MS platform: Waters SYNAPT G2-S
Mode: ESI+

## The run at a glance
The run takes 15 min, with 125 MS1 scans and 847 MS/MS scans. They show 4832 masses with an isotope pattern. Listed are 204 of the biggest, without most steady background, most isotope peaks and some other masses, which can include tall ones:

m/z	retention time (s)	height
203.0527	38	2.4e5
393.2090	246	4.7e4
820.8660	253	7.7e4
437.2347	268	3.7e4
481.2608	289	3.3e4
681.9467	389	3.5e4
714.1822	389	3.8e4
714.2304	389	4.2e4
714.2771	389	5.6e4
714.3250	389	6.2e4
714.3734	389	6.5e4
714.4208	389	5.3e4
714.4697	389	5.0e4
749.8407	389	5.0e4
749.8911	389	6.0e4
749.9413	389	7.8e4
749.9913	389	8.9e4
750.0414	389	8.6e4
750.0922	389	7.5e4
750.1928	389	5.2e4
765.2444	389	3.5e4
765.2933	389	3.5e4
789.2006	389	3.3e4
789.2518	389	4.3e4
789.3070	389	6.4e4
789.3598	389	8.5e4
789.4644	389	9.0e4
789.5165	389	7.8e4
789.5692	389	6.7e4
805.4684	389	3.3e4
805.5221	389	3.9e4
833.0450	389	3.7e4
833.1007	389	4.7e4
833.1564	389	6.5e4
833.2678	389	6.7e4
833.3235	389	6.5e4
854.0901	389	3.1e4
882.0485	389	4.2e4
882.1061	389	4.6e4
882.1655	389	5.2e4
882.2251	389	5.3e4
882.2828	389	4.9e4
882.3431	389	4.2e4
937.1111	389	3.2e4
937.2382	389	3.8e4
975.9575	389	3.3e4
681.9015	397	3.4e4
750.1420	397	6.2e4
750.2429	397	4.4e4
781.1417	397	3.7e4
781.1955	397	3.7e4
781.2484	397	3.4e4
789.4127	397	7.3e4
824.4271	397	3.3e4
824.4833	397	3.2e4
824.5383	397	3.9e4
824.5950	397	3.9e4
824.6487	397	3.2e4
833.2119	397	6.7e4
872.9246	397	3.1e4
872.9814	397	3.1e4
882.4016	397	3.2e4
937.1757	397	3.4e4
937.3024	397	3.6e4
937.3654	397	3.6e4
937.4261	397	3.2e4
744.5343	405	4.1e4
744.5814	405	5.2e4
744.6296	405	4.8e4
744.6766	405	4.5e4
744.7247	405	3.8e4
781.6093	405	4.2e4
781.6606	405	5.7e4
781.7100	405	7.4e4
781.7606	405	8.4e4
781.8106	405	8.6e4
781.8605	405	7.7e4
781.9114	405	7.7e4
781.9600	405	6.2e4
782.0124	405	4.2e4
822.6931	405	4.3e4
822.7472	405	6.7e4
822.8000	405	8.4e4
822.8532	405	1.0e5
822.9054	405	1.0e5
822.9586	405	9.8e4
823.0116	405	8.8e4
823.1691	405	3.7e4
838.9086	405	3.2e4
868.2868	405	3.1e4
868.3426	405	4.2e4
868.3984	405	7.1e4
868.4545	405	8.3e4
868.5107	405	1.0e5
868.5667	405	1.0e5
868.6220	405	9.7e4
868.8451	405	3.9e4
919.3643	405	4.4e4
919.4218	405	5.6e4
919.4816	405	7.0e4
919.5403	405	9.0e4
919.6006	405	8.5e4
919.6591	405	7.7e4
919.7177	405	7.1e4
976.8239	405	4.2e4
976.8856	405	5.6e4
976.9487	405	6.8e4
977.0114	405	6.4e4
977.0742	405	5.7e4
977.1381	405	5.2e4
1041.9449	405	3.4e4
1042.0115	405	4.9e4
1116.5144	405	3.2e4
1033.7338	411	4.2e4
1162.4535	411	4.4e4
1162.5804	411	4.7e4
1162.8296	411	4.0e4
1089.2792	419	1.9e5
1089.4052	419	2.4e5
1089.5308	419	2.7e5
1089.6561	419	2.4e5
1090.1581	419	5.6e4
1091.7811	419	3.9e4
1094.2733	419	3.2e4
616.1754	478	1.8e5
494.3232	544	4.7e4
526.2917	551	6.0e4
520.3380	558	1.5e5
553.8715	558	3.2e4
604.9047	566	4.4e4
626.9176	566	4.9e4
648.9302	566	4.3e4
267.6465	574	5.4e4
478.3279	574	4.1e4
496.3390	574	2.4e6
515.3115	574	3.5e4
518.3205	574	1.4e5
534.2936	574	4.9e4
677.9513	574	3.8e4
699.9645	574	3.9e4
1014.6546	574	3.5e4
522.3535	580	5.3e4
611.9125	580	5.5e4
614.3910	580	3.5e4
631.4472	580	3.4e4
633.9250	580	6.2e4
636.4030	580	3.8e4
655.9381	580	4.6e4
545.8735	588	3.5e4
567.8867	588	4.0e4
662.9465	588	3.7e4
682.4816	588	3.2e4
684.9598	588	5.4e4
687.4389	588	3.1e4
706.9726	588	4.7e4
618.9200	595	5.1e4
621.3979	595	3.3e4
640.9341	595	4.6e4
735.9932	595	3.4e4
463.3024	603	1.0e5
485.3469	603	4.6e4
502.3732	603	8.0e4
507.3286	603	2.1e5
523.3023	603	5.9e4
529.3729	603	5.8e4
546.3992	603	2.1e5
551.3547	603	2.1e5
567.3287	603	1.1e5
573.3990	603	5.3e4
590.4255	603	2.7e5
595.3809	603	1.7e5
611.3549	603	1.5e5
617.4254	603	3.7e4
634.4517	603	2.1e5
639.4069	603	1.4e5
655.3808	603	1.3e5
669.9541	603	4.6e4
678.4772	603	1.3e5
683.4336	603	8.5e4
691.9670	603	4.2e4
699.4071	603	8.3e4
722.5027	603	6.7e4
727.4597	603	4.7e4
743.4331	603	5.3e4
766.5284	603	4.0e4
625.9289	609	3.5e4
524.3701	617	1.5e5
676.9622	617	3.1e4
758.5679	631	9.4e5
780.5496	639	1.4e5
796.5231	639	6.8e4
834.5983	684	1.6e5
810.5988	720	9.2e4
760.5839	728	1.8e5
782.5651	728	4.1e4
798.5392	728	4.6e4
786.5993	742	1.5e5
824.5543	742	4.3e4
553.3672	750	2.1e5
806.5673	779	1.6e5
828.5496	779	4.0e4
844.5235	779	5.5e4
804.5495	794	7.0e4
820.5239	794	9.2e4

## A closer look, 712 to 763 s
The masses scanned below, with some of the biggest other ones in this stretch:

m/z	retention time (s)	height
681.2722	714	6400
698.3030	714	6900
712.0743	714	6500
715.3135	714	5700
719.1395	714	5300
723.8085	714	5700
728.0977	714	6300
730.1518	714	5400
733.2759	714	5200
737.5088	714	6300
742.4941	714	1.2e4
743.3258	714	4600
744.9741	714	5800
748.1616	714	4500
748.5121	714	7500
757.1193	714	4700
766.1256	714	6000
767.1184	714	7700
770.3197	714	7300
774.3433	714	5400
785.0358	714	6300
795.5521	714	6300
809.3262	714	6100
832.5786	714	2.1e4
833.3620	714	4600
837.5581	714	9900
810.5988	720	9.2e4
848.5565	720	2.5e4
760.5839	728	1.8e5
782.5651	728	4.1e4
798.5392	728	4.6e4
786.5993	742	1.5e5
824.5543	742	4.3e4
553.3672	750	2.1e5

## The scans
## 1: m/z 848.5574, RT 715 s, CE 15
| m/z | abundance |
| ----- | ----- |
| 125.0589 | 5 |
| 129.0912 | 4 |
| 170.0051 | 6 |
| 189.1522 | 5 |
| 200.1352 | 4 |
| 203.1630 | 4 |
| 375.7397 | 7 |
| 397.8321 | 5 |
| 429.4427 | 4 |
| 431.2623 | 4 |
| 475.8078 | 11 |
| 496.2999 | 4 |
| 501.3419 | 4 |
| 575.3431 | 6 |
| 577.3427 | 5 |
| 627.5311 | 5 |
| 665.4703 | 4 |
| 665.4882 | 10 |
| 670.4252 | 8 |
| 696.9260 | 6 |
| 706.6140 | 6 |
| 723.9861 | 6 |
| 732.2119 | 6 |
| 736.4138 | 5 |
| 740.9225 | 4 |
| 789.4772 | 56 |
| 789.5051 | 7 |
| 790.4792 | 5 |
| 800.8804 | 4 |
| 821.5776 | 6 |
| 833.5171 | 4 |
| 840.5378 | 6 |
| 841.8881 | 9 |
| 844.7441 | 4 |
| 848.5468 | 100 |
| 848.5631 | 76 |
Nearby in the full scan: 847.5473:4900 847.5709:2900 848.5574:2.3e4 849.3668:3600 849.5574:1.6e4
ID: Likely the lipid PC 38:4 (C46H84NO8P, [M+K]+). This ion alone may not settle the call. Estimated probability 0.82. The spectrum may be mixed.
Assigned peaks:
- 848.5631 precursor
- 789.4772 C43H75KO8P+
- 670.4252 C34H66KNO7P+
- 577.3427 C31H55KO5P+
- 575.3431 C28H57KO7P+
- 429.4427 C31H57+
- 203.1630 C11H23O3+
- 129.0912 C7H13O2+
- 125.0589 C7H9O2+

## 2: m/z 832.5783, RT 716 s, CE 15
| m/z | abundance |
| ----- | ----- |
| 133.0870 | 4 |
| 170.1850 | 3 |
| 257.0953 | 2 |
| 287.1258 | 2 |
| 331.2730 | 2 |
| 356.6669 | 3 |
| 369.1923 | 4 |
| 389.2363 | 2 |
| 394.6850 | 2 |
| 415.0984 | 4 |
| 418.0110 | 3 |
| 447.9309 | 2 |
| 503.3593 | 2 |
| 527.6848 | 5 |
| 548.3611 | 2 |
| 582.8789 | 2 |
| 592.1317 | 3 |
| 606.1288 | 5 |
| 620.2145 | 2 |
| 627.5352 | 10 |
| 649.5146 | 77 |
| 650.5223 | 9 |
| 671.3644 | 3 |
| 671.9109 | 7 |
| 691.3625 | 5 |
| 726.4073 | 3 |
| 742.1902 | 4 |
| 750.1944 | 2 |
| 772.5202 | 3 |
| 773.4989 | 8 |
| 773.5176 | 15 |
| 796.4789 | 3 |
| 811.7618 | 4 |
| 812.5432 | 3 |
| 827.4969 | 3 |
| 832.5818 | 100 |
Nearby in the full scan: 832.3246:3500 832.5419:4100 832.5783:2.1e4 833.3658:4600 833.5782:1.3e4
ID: Likely the lipid PC 38:4 (C46H84NO8P, [M+Na]+). This ion alone may not settle the call. Estimated probability 0.84. The spectrum may be mixed.

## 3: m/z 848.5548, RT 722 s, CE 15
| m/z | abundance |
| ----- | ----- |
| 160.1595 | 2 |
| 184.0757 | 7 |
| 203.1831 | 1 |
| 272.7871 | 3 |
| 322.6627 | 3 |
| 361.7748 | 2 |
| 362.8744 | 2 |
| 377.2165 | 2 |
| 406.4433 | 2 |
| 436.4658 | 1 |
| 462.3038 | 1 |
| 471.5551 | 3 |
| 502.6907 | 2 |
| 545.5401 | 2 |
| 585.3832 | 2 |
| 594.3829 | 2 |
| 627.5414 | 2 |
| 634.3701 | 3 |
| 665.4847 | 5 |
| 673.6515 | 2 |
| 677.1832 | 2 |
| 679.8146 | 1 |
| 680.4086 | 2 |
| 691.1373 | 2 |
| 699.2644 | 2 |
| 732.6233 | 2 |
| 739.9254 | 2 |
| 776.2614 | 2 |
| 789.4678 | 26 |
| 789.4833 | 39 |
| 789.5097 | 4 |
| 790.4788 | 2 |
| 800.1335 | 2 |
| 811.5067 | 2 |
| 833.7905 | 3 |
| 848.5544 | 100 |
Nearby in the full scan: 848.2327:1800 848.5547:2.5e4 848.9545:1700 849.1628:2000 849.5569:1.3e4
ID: Likely the lipid PC 38:4 (C46H84NO8P, [M+K]+). This ion alone may not settle the call. Estimated probability 0.77. The spectrum may be mixed.
Assigned peaks:
- 848.5544 precursor
- 790.4788 C42H74KNO8P+
- 789.4833 C43H75KO8P+
- 680.4086 C35H64KNO7P+
- 585.3832 C34H59KO3P+
- 406.4433 C28H56N+
- 184.0757 C12H10NO+

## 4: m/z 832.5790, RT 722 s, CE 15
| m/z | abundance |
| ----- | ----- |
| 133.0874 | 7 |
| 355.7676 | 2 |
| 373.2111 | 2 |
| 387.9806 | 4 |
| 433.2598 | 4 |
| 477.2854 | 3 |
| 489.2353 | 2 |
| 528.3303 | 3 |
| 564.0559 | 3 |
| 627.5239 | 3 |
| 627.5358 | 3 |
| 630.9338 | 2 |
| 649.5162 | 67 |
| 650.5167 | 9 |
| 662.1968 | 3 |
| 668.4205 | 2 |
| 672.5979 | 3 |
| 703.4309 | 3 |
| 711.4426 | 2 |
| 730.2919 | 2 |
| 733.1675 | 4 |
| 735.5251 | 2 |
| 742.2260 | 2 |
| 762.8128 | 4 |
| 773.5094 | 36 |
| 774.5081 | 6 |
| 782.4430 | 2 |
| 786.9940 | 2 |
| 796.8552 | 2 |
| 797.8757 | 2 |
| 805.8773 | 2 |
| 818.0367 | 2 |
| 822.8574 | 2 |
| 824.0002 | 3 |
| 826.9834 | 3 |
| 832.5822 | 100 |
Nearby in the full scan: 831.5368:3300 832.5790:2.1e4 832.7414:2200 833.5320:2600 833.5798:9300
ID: Likely the lipid PC 38:4 (C46H84NO8P, [M+Na]+). This ion alone may not settle the call. Estimated probability 0.73. The spectrum may be mixed.
Assigned peaks:
- 832.5822 precursor
- 774.5081 C42H74NNaO8P+
- 773.5094 C43H75NaO8P+
- 703.4309 C38H65NaO8P+

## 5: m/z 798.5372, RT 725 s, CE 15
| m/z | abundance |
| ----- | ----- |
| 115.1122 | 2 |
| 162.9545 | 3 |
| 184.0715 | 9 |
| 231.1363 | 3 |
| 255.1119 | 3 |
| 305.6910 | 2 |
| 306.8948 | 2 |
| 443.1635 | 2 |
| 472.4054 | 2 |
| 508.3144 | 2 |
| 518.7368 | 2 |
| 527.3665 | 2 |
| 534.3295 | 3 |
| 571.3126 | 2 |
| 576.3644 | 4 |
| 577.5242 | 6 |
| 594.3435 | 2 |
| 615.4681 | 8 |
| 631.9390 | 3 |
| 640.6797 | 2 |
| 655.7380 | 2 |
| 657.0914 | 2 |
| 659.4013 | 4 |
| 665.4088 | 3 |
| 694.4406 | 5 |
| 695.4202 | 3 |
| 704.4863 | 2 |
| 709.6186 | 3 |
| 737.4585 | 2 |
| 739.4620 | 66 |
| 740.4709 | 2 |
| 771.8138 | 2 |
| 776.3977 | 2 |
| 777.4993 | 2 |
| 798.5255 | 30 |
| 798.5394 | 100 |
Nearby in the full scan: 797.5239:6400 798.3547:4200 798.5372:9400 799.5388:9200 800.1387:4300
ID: A weak lead: PC 34:1, C42H82NO8P, [M+K]+. This ion alone may not settle the call. Estimated probability 0.60. The spectrum may be mixed.
Assigned peaks:
- 798.5394 precursor
- 739.4620 C39H73KO8P+
- 659.4013 C33H65KO8P+
- 162.9545 C2H5KO4P+

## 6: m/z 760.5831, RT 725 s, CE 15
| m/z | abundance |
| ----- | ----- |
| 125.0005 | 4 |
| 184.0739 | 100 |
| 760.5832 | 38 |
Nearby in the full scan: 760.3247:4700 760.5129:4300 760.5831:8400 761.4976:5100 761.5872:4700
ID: Comes out with scan 5, and the two masses fit one molecule, C42H82NO8P, as [M+K]+ there and [M+H]+ here. So this ion is probably C42H83NO8P+.
Assigned peaks:
- 760.5832 precursor
- 184.0739 C5H15NO4P+

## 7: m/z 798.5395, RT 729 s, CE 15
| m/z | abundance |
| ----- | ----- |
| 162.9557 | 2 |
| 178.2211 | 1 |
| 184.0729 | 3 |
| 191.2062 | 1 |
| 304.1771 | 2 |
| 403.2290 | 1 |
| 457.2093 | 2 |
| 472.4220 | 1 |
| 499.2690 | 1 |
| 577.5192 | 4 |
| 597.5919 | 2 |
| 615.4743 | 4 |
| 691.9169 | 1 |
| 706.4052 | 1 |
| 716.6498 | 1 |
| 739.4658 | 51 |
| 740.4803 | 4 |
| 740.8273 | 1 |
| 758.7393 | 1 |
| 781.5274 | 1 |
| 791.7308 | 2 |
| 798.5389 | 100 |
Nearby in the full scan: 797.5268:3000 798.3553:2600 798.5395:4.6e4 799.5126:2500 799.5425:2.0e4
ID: Likely the lipid PC 34:1 (C42H82NO8P, [M+K]+). This ion alone may not settle the call. Estimated probability 0.85. The spectrum may be mixed.
Assigned peaks:
- 798.5389 precursor
- 739.4658 C39H73KO8P+

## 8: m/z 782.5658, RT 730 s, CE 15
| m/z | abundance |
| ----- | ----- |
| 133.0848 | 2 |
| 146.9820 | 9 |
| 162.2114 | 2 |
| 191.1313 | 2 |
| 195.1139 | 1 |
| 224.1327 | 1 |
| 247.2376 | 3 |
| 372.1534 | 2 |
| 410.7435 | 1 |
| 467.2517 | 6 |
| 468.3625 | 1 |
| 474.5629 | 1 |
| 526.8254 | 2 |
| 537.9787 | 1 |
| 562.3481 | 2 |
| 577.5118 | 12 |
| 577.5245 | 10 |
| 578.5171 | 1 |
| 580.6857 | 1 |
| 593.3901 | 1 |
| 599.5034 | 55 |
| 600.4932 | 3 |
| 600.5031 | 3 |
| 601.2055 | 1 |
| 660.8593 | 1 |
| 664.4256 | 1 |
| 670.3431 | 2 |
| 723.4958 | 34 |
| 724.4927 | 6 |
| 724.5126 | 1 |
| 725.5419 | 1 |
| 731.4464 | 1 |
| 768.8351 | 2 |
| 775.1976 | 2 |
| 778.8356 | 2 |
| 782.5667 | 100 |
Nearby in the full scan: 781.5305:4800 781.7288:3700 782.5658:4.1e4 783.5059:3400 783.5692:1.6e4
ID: Elutes with scan 7, and together they fit one molecule, C42H82NO8P, as [M+K]+ there and [M+Na]+ here. A weak lead: PC O-34:2;O, C42H82NO8P, [M+Na]+. Estimated probability 0.62. The spectrum may be mixed.
Assigned peaks:
- 782.5667 precursor
- 724.4927 C38H72NNaO8P+
- 723.4958 C39H73NaO8P+
- 577.5245 C37H69O4+
- 467.2517 C23H41NaO6P+
- 146.9820 C2H5NaO4P+

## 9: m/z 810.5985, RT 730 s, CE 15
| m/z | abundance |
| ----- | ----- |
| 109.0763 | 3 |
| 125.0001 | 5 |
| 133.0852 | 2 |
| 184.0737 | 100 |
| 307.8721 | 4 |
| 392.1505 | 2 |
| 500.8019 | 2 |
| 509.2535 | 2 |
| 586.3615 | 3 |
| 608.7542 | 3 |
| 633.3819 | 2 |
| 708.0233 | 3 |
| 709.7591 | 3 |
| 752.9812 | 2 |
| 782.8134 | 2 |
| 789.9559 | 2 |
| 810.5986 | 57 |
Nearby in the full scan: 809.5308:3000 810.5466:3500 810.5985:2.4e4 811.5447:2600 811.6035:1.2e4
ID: This mass peaks at the same time as that of scan 1, and together they fit one molecule, C46H84NO8P, as [M+K]+ there and [M+H]+ here. Likely the lipid PC 38:4 (C46H84NO8P, [M+H]+). Estimated probability 0.74. The spectrum may be mixed.
Assigned peaks:
- 810.5986 precursor
- 184.0737 C5H15NO4P+
- 125.0001 C2H6O4P+

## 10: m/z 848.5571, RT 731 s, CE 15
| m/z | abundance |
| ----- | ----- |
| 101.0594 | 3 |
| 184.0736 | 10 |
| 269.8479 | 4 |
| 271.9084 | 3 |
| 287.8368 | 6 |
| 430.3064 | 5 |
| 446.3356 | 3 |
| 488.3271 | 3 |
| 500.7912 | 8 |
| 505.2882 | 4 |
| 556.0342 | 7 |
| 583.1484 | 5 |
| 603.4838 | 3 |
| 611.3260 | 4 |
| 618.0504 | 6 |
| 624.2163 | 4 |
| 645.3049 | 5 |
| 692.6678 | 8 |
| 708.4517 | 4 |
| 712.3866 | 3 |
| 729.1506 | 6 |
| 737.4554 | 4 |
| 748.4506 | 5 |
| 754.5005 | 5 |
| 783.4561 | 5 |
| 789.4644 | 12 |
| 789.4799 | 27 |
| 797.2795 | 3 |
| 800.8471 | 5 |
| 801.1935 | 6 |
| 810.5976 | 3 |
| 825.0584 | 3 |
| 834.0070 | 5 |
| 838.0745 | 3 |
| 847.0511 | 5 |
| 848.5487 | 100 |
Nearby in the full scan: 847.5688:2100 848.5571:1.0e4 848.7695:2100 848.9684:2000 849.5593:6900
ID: Ion formula C46H84KNO8P+; adduct and structure open. This ion alone may not settle the call. The spectrum may be mixed.

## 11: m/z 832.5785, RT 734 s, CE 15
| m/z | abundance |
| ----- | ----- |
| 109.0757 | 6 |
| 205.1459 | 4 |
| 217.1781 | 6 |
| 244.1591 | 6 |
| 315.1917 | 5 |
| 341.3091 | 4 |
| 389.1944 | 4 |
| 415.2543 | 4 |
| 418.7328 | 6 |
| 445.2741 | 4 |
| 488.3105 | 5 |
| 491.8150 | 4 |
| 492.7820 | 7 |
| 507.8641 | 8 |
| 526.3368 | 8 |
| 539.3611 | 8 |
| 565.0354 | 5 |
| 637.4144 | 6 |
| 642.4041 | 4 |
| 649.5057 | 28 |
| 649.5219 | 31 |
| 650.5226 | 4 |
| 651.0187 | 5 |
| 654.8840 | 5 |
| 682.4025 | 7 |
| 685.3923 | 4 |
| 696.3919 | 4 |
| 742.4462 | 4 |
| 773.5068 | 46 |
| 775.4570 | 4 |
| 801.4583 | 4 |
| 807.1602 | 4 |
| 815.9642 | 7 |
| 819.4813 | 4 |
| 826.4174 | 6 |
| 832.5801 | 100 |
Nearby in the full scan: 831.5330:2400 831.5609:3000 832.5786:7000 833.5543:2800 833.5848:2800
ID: A weak lead: PC 38:4, C46H84NO8P, [M+Na]+. This ion alone may not settle the call. Estimated probability 0.64. The spectrum may be mixed.
Assigned peaks:
- 832.5801 precursor
- 773.5068 C43H75NaO8P+
- 217.1781 C12H25O3+

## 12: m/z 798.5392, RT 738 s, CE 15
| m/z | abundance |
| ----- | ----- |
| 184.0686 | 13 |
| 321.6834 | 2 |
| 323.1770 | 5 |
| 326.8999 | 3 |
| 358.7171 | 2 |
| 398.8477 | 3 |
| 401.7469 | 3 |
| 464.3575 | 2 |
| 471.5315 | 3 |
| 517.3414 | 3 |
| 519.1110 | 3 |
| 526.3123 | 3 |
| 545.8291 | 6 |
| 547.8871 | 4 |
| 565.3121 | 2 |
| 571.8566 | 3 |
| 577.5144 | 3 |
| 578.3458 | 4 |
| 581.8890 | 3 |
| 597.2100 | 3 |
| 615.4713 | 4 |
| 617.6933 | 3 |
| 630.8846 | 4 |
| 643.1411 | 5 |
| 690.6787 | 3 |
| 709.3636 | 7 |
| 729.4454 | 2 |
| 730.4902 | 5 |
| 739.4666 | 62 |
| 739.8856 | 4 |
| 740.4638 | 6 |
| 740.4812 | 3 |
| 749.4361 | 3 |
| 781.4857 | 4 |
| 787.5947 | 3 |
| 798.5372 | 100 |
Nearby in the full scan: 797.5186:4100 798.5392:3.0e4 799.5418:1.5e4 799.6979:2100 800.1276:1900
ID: Likely the lipid PC 34:1 (C42H82NO8P, [M+K]+). This ion alone may not settle the call. Estimated probability 0.72. The spectrum may be mixed.
Assigned peaks:
- 798.5372 precursor
- 740.4638 C38H72KNO8P+
- 739.4666 C39H73KO8P+
- 730.4902 C41H74KNO5P+
- 517.3414 C26H55KO5P+

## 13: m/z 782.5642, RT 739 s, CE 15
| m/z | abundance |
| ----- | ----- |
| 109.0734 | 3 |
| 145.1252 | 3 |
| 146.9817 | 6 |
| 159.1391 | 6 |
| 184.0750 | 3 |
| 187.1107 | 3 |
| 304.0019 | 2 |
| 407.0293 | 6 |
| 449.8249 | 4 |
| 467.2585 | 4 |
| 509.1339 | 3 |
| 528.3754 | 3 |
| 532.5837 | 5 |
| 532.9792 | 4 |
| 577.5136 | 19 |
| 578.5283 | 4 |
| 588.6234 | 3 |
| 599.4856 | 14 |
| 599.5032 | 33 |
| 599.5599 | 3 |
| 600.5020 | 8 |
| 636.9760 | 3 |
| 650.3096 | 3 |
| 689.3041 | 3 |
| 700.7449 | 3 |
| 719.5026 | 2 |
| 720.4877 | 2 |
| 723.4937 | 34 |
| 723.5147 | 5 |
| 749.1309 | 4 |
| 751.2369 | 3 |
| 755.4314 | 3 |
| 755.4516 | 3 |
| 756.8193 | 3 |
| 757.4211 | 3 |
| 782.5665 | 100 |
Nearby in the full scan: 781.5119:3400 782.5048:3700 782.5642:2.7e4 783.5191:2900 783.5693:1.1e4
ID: Appears at about the same time as scan 7, and the two masses fit one molecule, C42H82NO8P, as [M+K]+ there and [M+Na]+ here. A weak lead: PC O-34:2;O, C42H82NO8P, [M+Na]+. Estimated probability 0.58. The spectrum may be mixed.
Assigned peaks:
- 782.5665 precursor
- 723.4937 C39H73NaO8P+
- 599.5599 C37H75O5+
- 532.5837 C37H74N+
- 528.3754 C27H56NNaO5P+
- 159.1391 C9H19O2+
- 146.9817 C2H5NaO4P+

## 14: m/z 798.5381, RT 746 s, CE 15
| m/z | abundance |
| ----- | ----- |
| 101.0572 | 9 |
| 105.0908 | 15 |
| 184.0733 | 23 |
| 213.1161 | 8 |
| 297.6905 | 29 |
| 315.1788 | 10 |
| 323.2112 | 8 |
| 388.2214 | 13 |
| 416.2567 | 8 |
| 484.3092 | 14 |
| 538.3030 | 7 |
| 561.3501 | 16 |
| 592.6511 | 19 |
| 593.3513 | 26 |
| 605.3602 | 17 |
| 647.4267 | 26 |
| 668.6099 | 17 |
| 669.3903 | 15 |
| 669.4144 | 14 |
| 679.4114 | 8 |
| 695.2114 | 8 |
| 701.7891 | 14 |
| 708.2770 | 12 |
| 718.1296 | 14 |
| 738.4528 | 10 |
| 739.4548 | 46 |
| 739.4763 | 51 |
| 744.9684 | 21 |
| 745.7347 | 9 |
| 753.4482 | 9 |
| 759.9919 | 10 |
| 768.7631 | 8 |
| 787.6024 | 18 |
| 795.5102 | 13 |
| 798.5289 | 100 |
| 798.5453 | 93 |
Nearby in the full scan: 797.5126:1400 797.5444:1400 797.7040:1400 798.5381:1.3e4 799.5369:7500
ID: Best ion formula, uncertain: C42H82KNO8P+. This ion alone may not settle the call. The spectrum may be mixed.

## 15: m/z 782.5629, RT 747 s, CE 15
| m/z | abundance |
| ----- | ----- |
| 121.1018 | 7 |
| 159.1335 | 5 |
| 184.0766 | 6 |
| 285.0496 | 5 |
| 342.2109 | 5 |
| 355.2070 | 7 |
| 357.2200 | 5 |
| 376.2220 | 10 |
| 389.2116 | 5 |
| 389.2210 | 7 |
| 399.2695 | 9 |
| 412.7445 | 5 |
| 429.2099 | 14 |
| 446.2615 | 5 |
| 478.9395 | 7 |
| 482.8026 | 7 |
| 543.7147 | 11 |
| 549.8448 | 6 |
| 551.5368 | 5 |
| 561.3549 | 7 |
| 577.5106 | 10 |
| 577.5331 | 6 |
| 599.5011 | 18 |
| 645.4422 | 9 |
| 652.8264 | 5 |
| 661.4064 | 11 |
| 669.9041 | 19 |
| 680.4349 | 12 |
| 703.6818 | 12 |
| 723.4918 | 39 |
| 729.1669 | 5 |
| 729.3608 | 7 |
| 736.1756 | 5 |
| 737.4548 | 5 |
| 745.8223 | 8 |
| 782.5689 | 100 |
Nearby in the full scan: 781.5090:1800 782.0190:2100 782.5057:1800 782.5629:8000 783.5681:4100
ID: This mass peaks at the same time as that of scan 7, and the two masses fit one molecule, C42H82NO8P, as [M+K]+ there and [M+Na]+ here. Likely the lipid PC 34:1 (C42H82NO8P, [M+Na]+). This ion alone may not settle the call. Estimated probability 0.70. The spectrum may be mixed.
Assigned peaks:
- 782.5689 precursor
- 723.4918 C39H73NaO8P+
- 645.4422 C33H67NaO8P+
- 446.2615 C20H42NNaO6P+
- 285.0496 C10H15NaO6P+
- 184.0766 C12H10NO+
- 121.1018 C9H13+

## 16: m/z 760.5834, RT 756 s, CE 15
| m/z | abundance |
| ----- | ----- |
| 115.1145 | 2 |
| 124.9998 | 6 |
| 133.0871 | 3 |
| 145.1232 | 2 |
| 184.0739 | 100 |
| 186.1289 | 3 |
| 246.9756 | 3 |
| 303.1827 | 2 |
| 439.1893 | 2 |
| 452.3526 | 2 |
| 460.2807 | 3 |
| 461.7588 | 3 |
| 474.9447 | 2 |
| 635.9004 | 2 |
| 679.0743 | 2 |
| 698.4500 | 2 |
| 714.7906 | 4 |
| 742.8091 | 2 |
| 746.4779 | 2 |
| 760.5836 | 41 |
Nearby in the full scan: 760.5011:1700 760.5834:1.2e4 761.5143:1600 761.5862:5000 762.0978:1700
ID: This mass peaks at the same time as that of scan 7, and the two masses fit one molecule, C42H82NO8P, as [M+K]+ there and [M+H]+ here. Likely the lipid PC 34:1 (C42H82NO8P, [M+H]+). Estimated probability 0.74. The spectrum may be mixed.
Assigned peaks:
- 760.5836 precursor
- 184.0739 C5H15NO4P+
- 124.9998 C2H6O4P+

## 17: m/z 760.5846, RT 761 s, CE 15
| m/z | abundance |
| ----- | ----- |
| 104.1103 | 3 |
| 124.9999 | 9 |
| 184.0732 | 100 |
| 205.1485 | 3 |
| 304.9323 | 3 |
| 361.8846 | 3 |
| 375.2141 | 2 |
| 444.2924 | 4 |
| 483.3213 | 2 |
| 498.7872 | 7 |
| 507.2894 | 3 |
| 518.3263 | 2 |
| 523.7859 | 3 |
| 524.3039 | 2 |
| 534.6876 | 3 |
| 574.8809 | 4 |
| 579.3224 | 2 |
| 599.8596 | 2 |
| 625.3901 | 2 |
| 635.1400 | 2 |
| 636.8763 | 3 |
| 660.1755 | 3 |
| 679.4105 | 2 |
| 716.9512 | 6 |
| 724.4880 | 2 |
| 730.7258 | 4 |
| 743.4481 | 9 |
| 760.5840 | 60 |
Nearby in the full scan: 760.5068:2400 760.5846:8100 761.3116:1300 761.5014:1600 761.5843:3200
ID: This mass peaks at the same time as that of scan 7, and together they fit one molecule, C42H82NO8P, as [M+K]+ there and [M+H]+ here. Likely the lipid PC 34:1 (C42H82NO8P, [M+H]+). Estimated probability 0.88. The spectrum may be mixed.
Assigned peaks:
- 760.5840 precursor
- 184.0732 C5H15NO4P+
- 124.9999 C2H6O4P+

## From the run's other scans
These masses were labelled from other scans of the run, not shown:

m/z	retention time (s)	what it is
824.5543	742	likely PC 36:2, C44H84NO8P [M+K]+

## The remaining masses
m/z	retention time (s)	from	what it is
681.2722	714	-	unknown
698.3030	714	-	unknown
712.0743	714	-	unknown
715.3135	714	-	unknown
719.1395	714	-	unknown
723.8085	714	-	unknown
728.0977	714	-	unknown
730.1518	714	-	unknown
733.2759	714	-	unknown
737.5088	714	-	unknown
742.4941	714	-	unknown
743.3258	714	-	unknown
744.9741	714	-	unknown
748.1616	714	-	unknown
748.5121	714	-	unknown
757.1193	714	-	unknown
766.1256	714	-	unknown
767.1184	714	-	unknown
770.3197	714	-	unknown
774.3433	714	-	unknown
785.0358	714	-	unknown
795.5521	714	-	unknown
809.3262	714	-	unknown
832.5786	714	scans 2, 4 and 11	likely PC 38:4, C46H84NO8P [M+Na]+ (the spectrum may be mixed)
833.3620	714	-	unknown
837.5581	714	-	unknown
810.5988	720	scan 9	likely PC 38:4, C46H84NO8P [M+H]+ (the spectrum may be mixed)
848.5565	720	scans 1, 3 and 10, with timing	probably [M+K]+ of the molecule that gives 810.5988 (likely PC 38:4)
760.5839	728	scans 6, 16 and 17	likely PC 34:1, C42H82NO8P [M+H]+ (the spectrum may be mixed)
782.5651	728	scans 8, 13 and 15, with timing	probably [M+Na]+ of the molecule that gives 760.5839 (likely PC 34:1)
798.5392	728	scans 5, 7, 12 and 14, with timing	probably [M+K]+ of the molecule that gives 760.5839 (likely PC 34:1)
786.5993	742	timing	probably [M+H]+ of the molecule that gives 824.5543 (likely PC 36:2)
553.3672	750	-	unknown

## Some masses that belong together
- At 720 s, 2 masses probably come from one molecule, likely PC 38:4 (C46H84NO8P): 810.5988 [M+H]+ and 848.5565 [M+K]+.
- At 728 s, 3 masses probably come from one molecule, likely PC 34:1 (C42H82NO8P): 760.5839 [M+H]+, 782.5651 [M+Na]+ and 798.5392 [M+K]+.
- At 742 s, 2 masses probably come from one molecule, likely PC 36:2 (C44H84NO8P): 824.5543 [M+K]+ and 786.5993 [M+H]+.